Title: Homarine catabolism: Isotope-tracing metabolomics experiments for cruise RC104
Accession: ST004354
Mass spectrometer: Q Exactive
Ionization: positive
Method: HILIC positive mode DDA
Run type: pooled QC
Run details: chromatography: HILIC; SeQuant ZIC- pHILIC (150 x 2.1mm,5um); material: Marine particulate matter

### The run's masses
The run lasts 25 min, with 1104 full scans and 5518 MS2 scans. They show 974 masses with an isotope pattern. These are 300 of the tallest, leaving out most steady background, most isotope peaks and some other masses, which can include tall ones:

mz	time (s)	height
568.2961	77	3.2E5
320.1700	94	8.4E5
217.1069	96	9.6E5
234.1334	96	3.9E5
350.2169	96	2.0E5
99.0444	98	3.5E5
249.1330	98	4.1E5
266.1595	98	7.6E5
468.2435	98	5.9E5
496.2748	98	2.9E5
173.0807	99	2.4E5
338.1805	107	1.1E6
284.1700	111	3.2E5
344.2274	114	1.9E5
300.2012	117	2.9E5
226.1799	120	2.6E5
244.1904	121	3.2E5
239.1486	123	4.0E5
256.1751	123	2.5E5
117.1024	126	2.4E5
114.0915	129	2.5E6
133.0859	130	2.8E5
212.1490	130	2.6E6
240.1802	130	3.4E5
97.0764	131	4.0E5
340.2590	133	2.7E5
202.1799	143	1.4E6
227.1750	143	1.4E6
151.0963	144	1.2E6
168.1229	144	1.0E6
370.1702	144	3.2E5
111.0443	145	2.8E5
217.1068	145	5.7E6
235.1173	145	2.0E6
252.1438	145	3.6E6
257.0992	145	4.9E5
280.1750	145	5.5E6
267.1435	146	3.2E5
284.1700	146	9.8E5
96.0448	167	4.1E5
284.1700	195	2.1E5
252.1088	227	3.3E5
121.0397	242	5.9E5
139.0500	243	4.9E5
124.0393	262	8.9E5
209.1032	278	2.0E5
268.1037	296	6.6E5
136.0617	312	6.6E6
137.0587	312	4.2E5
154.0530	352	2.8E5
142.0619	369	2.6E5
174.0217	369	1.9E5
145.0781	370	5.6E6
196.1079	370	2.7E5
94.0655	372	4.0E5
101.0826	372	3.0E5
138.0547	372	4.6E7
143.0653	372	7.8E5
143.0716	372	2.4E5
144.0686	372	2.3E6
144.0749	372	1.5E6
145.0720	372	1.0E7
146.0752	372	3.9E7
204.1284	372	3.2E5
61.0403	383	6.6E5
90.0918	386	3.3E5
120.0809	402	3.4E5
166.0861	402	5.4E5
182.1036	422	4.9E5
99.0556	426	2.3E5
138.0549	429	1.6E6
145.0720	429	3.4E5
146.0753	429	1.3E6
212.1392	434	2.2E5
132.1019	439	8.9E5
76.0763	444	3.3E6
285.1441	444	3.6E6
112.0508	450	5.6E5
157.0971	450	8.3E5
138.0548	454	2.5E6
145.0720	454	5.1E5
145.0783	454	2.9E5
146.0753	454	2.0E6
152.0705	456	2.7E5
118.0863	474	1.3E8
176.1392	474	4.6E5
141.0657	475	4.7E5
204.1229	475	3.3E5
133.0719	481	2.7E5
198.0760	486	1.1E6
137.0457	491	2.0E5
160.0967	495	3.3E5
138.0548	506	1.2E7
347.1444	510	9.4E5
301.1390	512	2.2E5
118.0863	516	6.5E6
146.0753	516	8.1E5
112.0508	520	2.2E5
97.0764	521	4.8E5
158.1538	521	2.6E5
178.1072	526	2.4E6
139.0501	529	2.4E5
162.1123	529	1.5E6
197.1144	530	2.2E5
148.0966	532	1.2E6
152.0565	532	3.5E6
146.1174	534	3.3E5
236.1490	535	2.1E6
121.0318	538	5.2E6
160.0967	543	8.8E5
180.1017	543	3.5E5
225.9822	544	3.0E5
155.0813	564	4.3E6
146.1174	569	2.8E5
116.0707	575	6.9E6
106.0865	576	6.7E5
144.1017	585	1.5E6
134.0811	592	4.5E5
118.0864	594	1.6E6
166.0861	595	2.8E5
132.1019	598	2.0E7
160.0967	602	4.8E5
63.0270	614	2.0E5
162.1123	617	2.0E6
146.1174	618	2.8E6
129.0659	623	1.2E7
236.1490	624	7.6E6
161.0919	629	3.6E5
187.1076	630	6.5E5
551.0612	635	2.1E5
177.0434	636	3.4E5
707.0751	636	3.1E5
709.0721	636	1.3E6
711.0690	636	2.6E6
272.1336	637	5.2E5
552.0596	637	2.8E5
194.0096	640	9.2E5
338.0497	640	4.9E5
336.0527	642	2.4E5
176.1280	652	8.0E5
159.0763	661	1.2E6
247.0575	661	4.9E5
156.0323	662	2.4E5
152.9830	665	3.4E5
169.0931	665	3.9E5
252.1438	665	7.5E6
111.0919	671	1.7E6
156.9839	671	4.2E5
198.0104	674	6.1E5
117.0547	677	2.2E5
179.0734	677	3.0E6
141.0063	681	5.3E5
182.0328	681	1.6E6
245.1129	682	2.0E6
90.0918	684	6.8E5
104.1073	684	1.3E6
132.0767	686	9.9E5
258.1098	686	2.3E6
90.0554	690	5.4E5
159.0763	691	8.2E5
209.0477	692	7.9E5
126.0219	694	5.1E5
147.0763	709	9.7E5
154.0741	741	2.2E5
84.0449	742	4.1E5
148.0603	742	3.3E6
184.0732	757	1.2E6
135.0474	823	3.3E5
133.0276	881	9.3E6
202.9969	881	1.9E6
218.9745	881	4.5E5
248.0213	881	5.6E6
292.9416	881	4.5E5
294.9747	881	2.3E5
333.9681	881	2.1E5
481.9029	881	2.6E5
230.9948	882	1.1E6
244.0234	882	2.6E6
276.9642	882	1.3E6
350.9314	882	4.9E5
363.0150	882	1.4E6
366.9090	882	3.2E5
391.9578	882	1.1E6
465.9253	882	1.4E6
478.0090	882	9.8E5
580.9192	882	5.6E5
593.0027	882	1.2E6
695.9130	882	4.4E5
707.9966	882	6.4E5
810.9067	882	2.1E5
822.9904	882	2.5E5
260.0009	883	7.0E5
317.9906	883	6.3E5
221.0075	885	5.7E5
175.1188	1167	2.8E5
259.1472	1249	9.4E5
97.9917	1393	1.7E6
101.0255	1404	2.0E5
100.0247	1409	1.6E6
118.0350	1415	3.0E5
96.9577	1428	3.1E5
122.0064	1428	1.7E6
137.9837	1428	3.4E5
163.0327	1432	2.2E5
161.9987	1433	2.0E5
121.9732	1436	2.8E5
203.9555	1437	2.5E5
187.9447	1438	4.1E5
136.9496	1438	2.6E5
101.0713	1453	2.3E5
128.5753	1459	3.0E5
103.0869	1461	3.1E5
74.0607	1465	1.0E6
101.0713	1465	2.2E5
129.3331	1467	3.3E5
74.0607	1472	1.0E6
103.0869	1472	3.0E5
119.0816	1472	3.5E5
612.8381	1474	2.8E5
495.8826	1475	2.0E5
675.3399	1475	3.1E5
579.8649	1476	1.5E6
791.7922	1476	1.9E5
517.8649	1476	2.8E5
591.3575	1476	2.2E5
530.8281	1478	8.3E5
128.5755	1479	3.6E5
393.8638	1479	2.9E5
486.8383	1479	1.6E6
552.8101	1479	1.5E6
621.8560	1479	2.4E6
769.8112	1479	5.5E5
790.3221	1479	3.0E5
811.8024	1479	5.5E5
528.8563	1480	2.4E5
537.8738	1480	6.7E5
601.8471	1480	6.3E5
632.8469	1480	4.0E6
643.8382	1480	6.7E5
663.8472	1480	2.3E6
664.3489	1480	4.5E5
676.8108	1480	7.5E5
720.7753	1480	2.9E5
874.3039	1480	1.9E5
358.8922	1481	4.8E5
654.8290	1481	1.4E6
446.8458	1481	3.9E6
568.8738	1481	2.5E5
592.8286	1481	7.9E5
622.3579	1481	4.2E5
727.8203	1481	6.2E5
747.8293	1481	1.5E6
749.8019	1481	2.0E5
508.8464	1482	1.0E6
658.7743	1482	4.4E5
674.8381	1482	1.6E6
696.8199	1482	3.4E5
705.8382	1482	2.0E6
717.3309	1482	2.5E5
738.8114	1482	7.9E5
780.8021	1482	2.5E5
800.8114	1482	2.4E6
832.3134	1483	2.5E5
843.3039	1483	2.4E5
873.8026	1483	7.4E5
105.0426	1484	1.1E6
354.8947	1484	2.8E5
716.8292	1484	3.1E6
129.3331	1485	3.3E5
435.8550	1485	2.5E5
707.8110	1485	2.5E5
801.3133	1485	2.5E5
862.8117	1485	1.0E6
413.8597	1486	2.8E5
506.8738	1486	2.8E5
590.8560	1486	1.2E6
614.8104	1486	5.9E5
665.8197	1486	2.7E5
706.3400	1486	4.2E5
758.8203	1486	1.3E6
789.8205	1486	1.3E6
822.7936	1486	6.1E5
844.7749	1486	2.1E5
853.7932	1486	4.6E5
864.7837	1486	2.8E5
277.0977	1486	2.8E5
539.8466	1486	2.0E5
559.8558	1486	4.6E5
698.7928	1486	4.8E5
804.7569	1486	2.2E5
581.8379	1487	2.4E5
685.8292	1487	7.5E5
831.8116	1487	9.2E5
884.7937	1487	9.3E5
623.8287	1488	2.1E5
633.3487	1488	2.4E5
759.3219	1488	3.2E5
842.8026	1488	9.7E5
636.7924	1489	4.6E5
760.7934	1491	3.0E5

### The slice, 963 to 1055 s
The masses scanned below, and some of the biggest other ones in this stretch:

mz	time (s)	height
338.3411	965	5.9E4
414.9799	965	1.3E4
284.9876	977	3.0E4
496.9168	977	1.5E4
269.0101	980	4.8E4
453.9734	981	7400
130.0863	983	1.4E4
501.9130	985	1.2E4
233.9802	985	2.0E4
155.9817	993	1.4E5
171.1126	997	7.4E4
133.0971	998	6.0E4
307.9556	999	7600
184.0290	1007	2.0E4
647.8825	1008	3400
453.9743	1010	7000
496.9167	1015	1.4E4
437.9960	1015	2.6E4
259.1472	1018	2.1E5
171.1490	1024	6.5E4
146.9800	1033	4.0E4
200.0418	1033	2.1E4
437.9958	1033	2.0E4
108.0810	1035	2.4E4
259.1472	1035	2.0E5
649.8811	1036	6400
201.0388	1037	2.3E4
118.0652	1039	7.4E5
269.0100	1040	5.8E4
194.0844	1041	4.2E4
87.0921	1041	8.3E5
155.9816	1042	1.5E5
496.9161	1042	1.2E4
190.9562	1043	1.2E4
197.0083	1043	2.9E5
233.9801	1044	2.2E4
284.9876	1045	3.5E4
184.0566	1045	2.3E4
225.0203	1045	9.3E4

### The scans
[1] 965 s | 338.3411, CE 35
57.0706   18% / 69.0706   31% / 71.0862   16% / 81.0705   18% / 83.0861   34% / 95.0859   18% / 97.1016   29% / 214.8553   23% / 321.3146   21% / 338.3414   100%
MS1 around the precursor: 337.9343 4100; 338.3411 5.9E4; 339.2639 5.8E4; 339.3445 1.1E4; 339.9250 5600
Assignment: Probably FA 22:1 amide, C22H43NO, as [M+H]+. Estimated probability 0.85.
Fragment ions:
- 57.0706: C4H9+
- 69.0706: C5H9+
- 71.0862: C5H11+
- 81.0705: C6H9+
- 83.0861: C6H11+
- 95.0859: C7H11+
- 97.1016: C7H13+
- 338.3414: C22H44NO+ precursor

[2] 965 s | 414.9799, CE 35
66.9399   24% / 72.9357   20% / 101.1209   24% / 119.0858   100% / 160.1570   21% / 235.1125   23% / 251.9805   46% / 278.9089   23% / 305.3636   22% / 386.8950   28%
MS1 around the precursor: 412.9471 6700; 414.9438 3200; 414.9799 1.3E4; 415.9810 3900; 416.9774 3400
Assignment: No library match. Ranked ion formulas (unconfirmed): C14H13BrClN4O4+, score 0.13. Fragments with one fitting formula: 119.0858 C9H11+.

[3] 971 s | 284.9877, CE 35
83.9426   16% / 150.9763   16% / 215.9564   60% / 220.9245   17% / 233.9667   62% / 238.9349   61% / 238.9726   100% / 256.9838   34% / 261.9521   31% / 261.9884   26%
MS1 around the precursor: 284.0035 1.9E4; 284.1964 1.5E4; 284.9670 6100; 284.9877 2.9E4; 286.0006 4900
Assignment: Reads as inorganic or metal-containing ion. Estimated probability 0.80.

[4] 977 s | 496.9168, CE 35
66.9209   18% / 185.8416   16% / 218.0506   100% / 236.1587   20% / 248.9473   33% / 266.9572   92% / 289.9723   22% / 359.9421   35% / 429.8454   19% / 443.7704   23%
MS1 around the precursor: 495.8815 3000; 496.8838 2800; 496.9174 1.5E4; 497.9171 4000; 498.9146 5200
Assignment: Reads as inorganic or metal-containing ion. Estimated probability 0.65.

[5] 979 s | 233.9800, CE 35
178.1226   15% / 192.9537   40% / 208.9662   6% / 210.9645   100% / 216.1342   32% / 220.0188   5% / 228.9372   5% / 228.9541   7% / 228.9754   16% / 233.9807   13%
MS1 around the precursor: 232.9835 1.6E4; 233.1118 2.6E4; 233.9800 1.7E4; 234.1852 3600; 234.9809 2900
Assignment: Reads as inorganic or metal-containing ion. Estimated probability 0.80.

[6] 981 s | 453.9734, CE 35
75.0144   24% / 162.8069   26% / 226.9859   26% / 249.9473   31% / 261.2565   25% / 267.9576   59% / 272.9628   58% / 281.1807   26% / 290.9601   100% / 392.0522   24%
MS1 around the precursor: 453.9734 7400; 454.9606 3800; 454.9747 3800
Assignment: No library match. No formula scored well.

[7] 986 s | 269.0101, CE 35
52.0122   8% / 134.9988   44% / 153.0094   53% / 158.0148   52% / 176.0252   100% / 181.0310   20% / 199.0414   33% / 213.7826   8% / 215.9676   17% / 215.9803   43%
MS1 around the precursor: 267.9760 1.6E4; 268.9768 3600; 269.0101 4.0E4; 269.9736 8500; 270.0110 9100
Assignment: Reads as metal adduct ion. Estimated probability 0.51.

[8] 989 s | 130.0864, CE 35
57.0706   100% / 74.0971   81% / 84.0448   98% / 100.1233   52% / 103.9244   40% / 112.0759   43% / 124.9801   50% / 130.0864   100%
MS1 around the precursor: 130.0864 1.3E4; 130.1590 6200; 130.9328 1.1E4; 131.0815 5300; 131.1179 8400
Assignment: Likely formula C6H11NO2 ([M+H]+, ion C6H12NO2+). Estimated probability 0.82.
Fragment ions:
- 57.0706: C4H9+
- 74.0971: C4H12N+
- 84.0448: C4H6NO+
- 112.0759: C6H10NO+
- 130.0864: C6H12NO2+ precursor

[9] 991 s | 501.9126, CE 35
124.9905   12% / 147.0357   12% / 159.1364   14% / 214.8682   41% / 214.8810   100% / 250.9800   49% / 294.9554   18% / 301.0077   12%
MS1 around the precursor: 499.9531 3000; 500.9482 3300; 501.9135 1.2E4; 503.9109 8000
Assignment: Reads as inorganic or metal-containing ion. Estimated probability 0.80.

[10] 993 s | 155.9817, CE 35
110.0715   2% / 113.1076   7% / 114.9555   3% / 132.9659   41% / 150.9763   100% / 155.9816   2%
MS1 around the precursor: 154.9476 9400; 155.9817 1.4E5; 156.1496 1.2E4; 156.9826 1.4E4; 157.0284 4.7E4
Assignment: Reads as inorganic or metal-containing ion. Estimated probability 0.80.

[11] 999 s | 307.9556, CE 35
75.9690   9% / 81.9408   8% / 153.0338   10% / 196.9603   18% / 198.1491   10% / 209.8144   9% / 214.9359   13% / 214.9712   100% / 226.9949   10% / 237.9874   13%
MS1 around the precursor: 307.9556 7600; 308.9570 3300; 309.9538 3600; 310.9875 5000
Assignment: Reads as inorganic or metal-containing ion. Estimated probability 0.65.

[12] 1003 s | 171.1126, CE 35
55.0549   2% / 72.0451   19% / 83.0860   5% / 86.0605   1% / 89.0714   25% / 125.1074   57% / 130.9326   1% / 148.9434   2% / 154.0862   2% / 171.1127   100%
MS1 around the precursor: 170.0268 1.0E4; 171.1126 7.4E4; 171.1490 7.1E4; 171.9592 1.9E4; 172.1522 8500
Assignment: Likely formula C8H14N2O2 ([M+H]+, ion C8H15N2O2+). Estimated probability 0.84. Class: Carboxylic acids and derivatives.
Fragment ions:
- 72.0451: C3H6NO+
- 83.0860: C6H11+
- 89.0714: C3H9N2O+
- 125.1074: C7H13N2+
- 171.1127: C8H15N2O2+ precursor

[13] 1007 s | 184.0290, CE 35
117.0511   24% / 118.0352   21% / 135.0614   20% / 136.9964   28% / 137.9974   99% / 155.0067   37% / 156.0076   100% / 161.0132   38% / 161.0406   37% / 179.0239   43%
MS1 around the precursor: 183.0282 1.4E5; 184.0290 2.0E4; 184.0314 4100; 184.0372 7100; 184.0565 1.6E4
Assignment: Probably not a sample metabolite as such: iron adduct ion, FeC6H12N2O+. Estimated probability 0.80. The spectrum may be mixed.

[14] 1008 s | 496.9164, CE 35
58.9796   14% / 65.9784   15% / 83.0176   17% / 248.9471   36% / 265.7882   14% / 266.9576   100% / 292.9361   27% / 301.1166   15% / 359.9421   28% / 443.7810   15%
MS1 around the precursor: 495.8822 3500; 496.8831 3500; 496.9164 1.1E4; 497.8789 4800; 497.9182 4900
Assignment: Reads as inorganic or metal-containing ion. Estimated probability 0.80.

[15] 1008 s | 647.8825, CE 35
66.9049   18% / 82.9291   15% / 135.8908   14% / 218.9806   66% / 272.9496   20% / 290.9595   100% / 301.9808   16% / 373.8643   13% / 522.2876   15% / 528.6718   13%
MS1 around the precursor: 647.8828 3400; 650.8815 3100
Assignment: Reads as inorganic or metal-containing ion. Estimated probability 0.65.

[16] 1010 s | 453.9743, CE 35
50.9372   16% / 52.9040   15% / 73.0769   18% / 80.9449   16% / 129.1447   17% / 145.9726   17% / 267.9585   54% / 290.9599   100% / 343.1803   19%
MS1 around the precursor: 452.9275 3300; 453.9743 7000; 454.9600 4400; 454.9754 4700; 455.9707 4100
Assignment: Reads as inorganic or metal-containing ion. Estimated probability 0.65.

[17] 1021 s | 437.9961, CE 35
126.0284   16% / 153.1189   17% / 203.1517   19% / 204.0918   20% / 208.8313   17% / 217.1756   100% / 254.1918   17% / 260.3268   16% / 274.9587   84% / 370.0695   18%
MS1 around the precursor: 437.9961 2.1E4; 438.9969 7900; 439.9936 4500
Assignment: Reads as inorganic or metal-containing ion. This scan alone may not settle the call. Estimated probability 0.78.

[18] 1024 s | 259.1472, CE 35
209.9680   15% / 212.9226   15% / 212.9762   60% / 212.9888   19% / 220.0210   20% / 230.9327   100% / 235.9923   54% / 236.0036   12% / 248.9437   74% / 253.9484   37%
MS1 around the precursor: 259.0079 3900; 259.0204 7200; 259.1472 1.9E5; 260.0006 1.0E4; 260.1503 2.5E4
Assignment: Reads as inorganic or metal-containing ion. Estimated probability 0.80.

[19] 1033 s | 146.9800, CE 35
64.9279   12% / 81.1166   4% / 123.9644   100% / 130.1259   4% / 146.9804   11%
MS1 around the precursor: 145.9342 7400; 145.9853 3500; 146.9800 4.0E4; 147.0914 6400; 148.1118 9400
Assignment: Reads as inorganic or metal-containing ion. Estimated probability 0.65.

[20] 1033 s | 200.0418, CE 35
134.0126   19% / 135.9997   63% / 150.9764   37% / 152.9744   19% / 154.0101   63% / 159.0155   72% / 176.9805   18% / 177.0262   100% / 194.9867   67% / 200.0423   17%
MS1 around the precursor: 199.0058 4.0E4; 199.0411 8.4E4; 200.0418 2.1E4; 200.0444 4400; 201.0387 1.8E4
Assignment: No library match. No formula scored well.

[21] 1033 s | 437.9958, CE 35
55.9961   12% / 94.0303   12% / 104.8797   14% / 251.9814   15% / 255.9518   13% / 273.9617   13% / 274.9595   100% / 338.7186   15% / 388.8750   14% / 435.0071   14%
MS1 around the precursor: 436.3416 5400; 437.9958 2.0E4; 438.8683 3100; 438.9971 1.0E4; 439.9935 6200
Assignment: Reads as inorganic or metal-containing ion. Estimated probability 0.65.

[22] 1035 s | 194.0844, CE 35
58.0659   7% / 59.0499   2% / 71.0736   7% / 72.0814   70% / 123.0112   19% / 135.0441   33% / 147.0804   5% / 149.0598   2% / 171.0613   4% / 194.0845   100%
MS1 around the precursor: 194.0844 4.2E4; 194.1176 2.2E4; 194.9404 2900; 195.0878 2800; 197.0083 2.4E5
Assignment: Ion formula probably C7H16NO3S+. Estimated probability 0.77.
Fragment ions:
- 58.0659: C3H8N+
- 72.0814: C4H10N+
- 123.0112: C3H7O3S+
- 194.0845: C7H16NO3S+ precursor

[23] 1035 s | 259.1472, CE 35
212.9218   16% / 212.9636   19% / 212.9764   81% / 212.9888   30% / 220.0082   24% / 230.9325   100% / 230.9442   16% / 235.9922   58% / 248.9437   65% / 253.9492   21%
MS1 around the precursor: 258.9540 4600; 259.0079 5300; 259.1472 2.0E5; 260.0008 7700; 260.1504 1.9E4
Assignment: Reads as inorganic or metal-containing ion. Estimated probability 0.80.

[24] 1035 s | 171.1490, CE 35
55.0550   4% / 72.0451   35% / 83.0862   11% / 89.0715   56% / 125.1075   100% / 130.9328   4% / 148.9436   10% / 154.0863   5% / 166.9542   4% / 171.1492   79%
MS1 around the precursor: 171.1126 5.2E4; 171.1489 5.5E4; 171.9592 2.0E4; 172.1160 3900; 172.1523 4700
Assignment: Tentatively Nepsilon,nepsilon,nepsilon-trimethyllysine, C[N+](C)(C)CCCCC(N)C(=O)[O-] (C9H20N2O2, [M+H-H2O]+). Another ion of the same compound would help confirm this. Estimated probability 0.57. The spectrum may be mixed.
Fragment ions:
- 72.0451: C3H6NO+
- 83.0862: C6H11+
- 89.0715: C3H9N2O+
- 125.1075: C7H13N2+
- 171.1492: C9H19N2O+ precursor

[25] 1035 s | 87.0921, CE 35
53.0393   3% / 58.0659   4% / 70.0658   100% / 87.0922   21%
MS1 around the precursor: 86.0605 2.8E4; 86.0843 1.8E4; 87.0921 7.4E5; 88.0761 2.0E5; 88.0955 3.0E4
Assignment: Likely formula C4H10N2 ([M+H]+, ion C4H11N2+). Estimated probability 0.85.
Ranked candidates for C4H10N2 [M+H]+:
- 2-methylprop-1-ene-1,1-diamine, CC(C)=C(N)N, p=0.11
- 1-imino-2-methylpropan-2-amine, CC(C)(N)C=N, p=0.04
- but-3-ene-1,1-diamine, C=CCC(N)N, p=0.04
- 2-(methylideneamino)propan-2-amine, C=NC(C)(C)N, p=0.04
- pyrrolidin-3-amine, NC1CCNC1, p=0.03
- other, p=0.74
Fragment ions:
- 70.0658: C4H8N+
- 87.0922: C4H11N2+ precursor

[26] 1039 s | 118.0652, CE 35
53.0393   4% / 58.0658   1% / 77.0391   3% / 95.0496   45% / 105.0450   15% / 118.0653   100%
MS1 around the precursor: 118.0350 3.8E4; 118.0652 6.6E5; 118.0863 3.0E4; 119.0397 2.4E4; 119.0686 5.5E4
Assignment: Ion formula probably C8H8N+.

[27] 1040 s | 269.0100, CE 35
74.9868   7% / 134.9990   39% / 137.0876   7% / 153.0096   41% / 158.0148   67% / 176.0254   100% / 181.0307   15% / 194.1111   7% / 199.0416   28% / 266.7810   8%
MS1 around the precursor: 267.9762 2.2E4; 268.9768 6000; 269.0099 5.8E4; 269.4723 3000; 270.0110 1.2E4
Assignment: Reads as metal adduct ion. Estimated probability 0.51.

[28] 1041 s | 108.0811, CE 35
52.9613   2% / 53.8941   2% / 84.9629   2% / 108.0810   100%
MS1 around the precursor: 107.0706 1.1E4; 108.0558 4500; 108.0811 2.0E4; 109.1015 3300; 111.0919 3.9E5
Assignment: Ion formula probably C7H10N+. Possibly formed in the source.

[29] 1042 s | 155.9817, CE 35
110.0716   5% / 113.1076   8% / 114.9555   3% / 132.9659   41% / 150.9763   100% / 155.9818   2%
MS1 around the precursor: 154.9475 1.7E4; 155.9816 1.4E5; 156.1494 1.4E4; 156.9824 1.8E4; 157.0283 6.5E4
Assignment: Reads as inorganic or metal-containing ion. Estimated probability 0.80.

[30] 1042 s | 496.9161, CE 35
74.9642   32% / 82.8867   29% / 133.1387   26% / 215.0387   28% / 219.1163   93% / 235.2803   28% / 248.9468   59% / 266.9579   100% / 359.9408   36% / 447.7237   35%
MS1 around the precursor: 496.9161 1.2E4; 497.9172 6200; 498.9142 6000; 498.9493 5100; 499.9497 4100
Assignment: Reads as inorganic or metal-containing ion. Estimated probability 0.65.

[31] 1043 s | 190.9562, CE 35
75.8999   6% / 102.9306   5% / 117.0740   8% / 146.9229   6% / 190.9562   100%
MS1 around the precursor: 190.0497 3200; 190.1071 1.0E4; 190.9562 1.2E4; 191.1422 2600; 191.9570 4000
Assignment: Reads as inorganic or metal-containing ion. Estimated probability 0.65.

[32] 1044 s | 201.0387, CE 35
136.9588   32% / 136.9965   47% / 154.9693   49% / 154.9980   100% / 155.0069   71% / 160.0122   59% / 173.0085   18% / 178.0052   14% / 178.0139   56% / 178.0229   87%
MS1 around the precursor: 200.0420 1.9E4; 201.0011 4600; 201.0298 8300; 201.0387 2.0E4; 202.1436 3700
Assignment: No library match. No formula scored well. Precursor loses C2H4 to 173.0085, C2H6O to 154.9980. Fragments with one fitting formula: 173.0085 C6H5O6+.

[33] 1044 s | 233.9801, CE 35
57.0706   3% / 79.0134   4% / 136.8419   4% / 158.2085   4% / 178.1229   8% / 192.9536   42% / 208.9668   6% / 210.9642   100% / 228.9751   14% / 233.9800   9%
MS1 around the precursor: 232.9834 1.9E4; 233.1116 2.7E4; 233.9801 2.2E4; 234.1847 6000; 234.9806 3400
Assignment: Reads as inorganic or metal-containing ion. Estimated probability 0.80.

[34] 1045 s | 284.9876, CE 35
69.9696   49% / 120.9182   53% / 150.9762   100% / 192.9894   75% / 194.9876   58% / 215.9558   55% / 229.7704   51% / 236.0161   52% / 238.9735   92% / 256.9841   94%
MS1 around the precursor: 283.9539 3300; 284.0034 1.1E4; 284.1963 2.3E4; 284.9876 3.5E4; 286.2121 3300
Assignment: Reads as inorganic or metal-containing ion. Estimated probability 0.65.

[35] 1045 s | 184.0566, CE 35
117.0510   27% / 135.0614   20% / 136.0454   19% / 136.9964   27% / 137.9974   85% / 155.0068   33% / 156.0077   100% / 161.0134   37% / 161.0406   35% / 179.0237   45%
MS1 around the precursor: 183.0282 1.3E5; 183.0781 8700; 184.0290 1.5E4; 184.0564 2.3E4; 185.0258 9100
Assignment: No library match. No formula scored well. The spectrum may be mixed.

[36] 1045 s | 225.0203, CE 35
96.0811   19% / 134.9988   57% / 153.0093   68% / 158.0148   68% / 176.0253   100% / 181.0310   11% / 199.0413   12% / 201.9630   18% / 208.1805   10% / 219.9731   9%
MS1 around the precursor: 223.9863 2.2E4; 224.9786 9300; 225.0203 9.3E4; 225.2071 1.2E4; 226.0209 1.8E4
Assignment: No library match. No formula scored well. Precursor loses CO2 to 181.0310.

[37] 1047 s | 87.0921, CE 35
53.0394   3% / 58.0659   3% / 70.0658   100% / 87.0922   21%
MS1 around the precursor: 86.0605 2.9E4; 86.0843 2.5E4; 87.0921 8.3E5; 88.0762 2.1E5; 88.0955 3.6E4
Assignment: Likely formula C4H10N2 ([M+H]+, ion C4H11N2+). Estimated probability 0.87.
Fragment ions:
- 70.0658: C4H8N+
- 87.0922: C4H11N2+ precursor

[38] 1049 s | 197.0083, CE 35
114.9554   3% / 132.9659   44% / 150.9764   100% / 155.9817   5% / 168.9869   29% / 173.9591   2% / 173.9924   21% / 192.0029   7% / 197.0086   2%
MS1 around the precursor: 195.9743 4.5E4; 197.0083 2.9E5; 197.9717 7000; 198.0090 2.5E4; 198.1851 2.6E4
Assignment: Reads as inorganic or metal-containing ion. Estimated probability 0.80.

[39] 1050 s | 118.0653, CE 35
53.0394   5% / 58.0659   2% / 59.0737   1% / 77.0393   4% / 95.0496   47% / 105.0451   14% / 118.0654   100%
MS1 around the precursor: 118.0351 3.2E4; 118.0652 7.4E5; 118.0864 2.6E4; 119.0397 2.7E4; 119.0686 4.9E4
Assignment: Ion formula probably C8H8N+.

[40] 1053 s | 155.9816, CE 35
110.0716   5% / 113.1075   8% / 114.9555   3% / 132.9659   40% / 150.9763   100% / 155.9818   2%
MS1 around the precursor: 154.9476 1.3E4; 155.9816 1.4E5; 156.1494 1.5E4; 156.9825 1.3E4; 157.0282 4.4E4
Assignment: Reads as inorganic or metal-containing ion. Estimated probability 0.80.

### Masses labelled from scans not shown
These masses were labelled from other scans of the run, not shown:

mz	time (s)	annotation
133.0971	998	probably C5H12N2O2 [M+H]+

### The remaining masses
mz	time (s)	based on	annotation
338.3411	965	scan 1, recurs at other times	likely FA 22:1 amide, C22H43NO [M+H]+, usually a lab contaminant (perhaps background, or a peak's tail)
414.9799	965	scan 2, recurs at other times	unassigned (perhaps background, or a peak's tail)
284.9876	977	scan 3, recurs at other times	probably an inorganic or metal-containing ion (perhaps background, or a peak's tail)
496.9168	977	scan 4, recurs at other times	probably an inorganic or metal-containing ion (perhaps background, or a peak's tail)
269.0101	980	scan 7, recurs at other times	probably a metal adduct ion (perhaps background, or a peak's tail)
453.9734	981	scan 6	unassigned
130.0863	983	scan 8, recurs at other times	probably C6H11NO2 [M+H]+ (perhaps background, or a peak's tail)
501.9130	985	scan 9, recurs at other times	probably an inorganic or metal-containing ion (perhaps background, or a peak's tail)
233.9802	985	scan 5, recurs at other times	probably an inorganic or metal-containing ion (perhaps background, or a peak's tail)
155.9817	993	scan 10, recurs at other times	probably an inorganic or metal-containing ion (perhaps background, or a peak's tail)
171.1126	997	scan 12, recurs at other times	probably C8H14N2O2 [M+H]+ (perhaps background, or a peak's tail)
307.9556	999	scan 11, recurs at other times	probably an inorganic or metal-containing ion (perhaps background, or a peak's tail)
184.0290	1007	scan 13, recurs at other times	probably an iron adduct ion (perhaps background, or a peak's tail)
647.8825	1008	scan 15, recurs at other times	probably an inorganic or metal-containing ion (perhaps background, or a peak's tail)
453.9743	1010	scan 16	probably an inorganic or metal-containing ion
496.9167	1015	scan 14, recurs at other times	probably an inorganic or metal-containing ion (perhaps background, or a peak's tail)
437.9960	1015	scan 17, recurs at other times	probably an inorganic or metal-containing ion (perhaps background, or a peak's tail)
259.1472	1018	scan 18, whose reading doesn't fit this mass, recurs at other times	unassigned (perhaps background, or a peak's tail)
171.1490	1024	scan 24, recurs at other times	tentatively Nepsilon,nepsilon,nepsilon-trimethyllysine, C9H20N2O2 [M+H-H2O]+ (the spectrum may be mixed) (perhaps background, or a peak's tail)
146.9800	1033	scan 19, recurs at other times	probably an inorganic or metal-containing ion (perhaps background, or a peak's tail)
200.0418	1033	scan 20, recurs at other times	unassigned (perhaps background, or a peak's tail)
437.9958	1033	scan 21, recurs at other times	probably an inorganic or metal-containing ion (perhaps background, or a peak's tail)
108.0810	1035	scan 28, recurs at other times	tentatively C7H10N+ (perhaps background, or a peak's tail)
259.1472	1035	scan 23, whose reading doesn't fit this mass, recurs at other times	unassigned (perhaps background, or a peak's tail)
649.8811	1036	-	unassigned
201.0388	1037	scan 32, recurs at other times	unassigned (perhaps background, or a peak's tail)
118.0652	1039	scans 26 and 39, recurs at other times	tentatively C8H8N+ (perhaps background, or a peak's tail)
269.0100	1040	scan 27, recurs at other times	probably a metal adduct ion (perhaps background, or a peak's tail)
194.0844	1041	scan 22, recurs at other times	tentatively C7H16NO3S+ (perhaps background, or a peak's tail)
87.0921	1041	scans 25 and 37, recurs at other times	probably C4H10N2 [M+H]+ (perhaps background, or a peak's tail)
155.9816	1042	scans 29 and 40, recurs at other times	probably an inorganic or metal-containing ion (perhaps background, or a peak's tail)
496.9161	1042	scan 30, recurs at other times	probably an inorganic or metal-containing ion (perhaps background, or a peak's tail)
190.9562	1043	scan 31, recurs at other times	probably an inorganic or metal-containing ion (perhaps background, or a peak's tail)
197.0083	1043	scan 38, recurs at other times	probably an inorganic or metal-containing ion (perhaps background, or a peak's tail)
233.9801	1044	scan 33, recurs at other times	probably an inorganic or metal-containing ion (perhaps background, or a peak's tail)
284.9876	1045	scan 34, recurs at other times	probably an inorganic or metal-containing ion (perhaps background, or a peak's tail)
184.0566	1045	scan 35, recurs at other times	unassigned (perhaps background, or a peak's tail)
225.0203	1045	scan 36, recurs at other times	unassigned (perhaps background, or a peak's tail)